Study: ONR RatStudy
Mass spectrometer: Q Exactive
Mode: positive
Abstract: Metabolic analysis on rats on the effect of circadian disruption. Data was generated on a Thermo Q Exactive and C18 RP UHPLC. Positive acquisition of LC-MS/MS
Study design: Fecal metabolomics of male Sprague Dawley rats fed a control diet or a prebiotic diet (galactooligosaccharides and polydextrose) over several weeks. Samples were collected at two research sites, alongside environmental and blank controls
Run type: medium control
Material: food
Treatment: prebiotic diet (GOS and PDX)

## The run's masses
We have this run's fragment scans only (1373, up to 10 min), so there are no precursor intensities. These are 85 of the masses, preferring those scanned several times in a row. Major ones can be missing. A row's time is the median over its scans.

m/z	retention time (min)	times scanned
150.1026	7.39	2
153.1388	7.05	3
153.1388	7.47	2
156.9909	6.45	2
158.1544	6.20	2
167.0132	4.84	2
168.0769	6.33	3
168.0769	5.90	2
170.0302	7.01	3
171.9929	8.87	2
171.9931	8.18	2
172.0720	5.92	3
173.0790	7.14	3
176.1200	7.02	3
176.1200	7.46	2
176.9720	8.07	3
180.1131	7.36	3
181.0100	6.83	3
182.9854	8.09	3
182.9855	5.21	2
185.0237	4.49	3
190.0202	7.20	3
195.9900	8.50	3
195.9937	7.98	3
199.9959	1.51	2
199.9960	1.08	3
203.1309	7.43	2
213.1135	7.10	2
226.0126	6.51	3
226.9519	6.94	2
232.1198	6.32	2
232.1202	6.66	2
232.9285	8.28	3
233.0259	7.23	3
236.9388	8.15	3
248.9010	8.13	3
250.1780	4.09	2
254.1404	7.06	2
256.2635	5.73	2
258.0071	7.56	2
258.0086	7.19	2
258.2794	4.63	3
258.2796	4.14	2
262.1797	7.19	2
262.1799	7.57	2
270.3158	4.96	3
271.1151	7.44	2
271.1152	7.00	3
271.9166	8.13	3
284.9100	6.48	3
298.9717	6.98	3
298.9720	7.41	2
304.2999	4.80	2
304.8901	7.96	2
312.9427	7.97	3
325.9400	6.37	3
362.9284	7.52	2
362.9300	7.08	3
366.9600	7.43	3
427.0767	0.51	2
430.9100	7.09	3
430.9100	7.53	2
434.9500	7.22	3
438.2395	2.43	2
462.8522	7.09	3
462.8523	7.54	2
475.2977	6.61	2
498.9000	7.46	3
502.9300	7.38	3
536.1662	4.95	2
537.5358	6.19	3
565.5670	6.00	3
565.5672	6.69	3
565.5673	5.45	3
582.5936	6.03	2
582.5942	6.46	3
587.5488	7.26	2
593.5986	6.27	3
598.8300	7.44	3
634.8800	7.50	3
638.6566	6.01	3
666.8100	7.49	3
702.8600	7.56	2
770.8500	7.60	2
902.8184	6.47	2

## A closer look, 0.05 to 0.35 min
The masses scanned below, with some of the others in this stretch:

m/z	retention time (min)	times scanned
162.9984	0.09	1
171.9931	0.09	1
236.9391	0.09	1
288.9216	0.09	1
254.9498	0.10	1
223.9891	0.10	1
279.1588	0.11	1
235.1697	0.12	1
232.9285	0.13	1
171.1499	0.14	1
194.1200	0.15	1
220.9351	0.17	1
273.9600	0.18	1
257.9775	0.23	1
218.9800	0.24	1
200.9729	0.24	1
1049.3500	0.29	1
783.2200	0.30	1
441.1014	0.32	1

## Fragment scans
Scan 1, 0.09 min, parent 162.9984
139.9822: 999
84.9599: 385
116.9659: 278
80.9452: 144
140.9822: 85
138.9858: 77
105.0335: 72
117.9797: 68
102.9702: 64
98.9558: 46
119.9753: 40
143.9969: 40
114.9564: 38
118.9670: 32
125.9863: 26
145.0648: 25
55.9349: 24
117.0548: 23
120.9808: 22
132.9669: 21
Likely inorganic or metal-containing ion. A better scan would help confirm this.

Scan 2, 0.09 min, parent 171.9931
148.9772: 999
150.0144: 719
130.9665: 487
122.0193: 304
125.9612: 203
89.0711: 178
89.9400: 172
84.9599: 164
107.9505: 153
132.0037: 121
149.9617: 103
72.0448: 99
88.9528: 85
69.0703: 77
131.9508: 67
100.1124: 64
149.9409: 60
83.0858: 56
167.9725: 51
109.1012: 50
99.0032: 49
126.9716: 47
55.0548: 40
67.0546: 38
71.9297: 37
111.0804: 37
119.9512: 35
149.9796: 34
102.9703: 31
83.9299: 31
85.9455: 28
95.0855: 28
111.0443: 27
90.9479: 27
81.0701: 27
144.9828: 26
Likely inorganic or metal-containing ion. A better scan would help confirm this.

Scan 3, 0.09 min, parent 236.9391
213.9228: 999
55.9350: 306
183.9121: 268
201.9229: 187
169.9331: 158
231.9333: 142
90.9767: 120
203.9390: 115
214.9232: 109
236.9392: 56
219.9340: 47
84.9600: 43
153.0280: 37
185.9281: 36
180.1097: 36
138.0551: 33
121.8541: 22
Likely inorganic or metal-containing ion.

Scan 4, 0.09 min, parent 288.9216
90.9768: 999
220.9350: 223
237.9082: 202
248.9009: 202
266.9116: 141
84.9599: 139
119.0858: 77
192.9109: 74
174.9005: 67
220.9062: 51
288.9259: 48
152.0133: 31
Likely inorganic or metal-containing ion.

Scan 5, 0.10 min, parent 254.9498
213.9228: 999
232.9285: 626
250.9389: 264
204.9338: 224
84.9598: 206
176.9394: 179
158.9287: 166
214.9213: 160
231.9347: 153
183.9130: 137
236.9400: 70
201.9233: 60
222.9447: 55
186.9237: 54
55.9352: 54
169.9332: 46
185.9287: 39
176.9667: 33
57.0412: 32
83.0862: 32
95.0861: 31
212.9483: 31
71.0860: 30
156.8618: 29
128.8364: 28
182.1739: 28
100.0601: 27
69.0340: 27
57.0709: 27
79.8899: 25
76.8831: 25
Likely inorganic or metal-containing ion.

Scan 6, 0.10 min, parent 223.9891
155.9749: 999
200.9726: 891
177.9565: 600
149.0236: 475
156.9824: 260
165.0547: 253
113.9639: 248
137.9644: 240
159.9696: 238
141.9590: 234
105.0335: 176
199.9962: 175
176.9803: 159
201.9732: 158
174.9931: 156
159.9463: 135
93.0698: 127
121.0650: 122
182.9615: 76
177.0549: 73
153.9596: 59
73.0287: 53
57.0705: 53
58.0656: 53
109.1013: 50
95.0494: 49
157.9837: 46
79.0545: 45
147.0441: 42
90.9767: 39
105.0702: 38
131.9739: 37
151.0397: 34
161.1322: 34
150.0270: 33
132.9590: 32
Likely inorganic or metal-containing ion.

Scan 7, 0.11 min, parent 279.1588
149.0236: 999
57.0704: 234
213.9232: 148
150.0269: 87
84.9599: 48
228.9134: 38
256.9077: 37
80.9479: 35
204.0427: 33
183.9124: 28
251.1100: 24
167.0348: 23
C16H23O4+; most likely C16H22O4 as [M+H]+. No structure assigned.
Fragment ions: 149.0236: C8H5O3+; 57.0704: C4H9+

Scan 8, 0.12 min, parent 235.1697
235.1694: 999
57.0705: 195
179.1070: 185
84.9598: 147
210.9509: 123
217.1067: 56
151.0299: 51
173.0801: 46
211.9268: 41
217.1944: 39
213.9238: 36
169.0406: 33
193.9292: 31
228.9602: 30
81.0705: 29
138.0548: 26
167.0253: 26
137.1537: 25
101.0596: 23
Tentatively 3,5-Ditert-butyl-4-hydroxybenzaldehyde, CC(C)(C)c1cc(C=O)cc(C(C)(C)C)c1O (C15H22O2, [M+H]+).

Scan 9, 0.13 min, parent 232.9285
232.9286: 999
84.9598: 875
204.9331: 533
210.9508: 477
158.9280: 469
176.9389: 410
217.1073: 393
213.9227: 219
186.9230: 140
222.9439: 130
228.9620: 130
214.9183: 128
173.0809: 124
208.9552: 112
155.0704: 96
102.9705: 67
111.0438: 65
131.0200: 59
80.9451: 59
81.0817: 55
Likely inorganic or metal-containing ion.

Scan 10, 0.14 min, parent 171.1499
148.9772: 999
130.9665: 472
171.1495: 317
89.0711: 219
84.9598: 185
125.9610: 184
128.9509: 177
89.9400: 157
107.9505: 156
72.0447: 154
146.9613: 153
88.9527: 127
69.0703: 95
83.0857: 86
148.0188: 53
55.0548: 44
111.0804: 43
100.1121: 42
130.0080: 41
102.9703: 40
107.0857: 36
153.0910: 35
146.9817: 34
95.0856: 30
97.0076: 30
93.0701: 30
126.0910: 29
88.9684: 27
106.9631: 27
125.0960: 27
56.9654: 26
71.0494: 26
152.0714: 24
Ion formula probably C9H19N2O+. Some main peaks are unassigned, so the spectrum may be mixed.

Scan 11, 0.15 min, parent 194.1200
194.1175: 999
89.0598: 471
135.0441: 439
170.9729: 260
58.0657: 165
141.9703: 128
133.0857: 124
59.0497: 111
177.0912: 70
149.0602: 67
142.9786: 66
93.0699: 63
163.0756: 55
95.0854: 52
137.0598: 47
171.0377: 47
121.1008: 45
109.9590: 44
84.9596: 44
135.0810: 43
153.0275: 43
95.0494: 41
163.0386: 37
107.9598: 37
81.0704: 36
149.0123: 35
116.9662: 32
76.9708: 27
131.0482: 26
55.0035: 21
C11H16NO2+; most likely C11H15NO2 as [M+H]+. No structure assigned.
Fragment ions: 194.1175: precursor; 177.0912: C11H13O2+ (loss of NH3); 163.0756: C10H11O2+ (loss of CH5N); 149.0602: C9H9O2+ (loss of C2H7N); 137.0598: C8H9O2+ (loss of C3H7N); 135.0810: C9H11O+ (loss of C2H5NO); 135.0441: C8H7O2+ (loss of C3H9N); 131.0482: C9H7O+; 121.1008: C9H13+ (loss of C2H3NO2); 95.0854: C7H11+ (loss of C4H5NO2); 95.0494: C6H7O+ (loss of C5H9NO); 93.0699: C7H9+; 81.0704: C6H9+; 59.0497: C3H7O+; 58.0657: C3H8N+

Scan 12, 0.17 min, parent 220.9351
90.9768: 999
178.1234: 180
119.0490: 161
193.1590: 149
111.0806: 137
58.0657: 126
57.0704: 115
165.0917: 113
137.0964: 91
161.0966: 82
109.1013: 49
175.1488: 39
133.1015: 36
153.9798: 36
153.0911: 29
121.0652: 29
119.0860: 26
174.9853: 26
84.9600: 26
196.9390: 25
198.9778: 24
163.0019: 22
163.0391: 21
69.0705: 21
Likely inorganic or metal-containing ion. A better scan would help confirm this.

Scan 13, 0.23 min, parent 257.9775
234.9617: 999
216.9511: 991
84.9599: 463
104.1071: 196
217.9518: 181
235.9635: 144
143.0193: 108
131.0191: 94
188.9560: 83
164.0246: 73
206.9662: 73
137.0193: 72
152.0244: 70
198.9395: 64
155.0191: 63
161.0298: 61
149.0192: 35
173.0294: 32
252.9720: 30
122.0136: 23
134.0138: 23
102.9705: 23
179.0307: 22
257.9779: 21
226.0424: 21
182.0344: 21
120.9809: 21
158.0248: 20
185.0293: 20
Likely inorganic or metal-containing ion.

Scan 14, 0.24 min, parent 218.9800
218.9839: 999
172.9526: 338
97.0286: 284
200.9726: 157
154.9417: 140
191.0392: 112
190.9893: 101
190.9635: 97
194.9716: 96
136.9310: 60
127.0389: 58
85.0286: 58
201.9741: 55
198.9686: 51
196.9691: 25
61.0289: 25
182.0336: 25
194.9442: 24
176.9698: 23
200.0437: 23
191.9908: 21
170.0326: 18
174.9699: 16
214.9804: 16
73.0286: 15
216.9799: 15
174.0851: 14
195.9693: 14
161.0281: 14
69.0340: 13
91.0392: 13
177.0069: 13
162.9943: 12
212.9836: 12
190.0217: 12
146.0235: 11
Likely inorganic or metal-containing ion. A better scan would help confirm this.

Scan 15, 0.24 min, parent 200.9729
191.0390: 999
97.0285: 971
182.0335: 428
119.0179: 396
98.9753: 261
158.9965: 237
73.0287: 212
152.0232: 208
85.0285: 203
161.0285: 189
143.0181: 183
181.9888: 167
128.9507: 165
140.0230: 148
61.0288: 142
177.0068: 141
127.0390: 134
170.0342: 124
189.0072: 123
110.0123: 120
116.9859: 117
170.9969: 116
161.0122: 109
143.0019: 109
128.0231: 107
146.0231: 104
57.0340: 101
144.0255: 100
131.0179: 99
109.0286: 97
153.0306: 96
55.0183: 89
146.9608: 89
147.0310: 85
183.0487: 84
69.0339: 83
Ion formula probably C7H2N2NaO2S+. This ion alone may not settle the call. Some main peaks are unassigned, so the spectrum may be mixed.

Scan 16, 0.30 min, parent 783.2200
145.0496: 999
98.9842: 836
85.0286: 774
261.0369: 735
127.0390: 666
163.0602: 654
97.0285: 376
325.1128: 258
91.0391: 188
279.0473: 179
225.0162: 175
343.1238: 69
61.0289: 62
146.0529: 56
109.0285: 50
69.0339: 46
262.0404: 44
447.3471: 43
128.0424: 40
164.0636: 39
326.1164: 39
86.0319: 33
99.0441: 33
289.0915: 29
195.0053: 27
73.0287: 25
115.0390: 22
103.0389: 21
Fragments with one fitting formula: 91.0391 C3H7O3+, 85.0286 C4H5O2+, 61.0289 C2H5O2+.

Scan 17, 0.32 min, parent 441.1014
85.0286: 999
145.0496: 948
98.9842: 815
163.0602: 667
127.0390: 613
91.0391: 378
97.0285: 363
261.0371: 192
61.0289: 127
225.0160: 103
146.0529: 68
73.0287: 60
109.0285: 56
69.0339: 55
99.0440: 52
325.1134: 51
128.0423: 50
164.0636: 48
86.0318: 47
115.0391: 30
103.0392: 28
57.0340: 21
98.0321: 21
C12H26O15P+; most likely C12H25O15P as [M+H]+. No structure assigned. A better scan would help confirm this.
Fragment ions: 261.0371: C6H14O9P+; 225.0160: C6H10O7P+; 163.0602: C6H11O5+; 145.0496: C6H9O4+; 127.0390: C6H7O3+; 109.0285: C6H5O2+; 99.0440: C5H7O2+; 98.9842: H4O4P+; 97.0285: C5H5O2+; 91.0391: C3H7O3+; 85.0286: C4H5O2+; 73.0287: C3H5O2+; 69.0339: C4H5O+; 61.0289: C2H5O2+

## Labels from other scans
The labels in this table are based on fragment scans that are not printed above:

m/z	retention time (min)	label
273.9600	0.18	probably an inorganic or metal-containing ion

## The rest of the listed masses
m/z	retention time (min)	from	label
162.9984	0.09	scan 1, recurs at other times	probably an inorganic or metal-containing ion (perhaps background, or a peak's tail)
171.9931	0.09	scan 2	probably an inorganic or metal-containing ion
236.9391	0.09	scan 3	probably an inorganic or metal-containing ion
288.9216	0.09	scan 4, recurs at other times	probably an inorganic or metal-containing ion (perhaps background, or a peak's tail)
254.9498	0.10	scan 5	probably an inorganic or metal-containing ion
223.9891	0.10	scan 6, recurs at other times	probably an inorganic or metal-containing ion (perhaps background, or a peak's tail)
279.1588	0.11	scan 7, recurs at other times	probably C16H22O4 [M+H]+ (perhaps background, or a peak's tail)
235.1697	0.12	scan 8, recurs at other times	tentatively 3,5-Ditert-butyl-4-hydroxybenzaldehyde, C15H22O2 [M+H]+, usually a lab contaminant (perhaps background, or a peak's tail)
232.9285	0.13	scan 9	probably an inorganic or metal-containing ion
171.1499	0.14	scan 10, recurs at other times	tentatively C9H19N2O+ (the spectrum may be mixed) (perhaps background, or a peak's tail)
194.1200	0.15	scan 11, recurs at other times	probably C11H15NO2 [M+H]+ (perhaps background, or a peak's tail)
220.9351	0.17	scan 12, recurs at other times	probably an inorganic or metal-containing ion (perhaps background, or a peak's tail)
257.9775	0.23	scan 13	probably an inorganic or metal-containing ion
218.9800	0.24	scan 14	probably an inorganic or metal-containing ion
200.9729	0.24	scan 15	tentatively C7H2N2NaO2S+ (the spectrum may be mixed)
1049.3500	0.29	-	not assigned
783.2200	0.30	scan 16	not assigned
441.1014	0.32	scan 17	probably C12H25O15P [M+H]+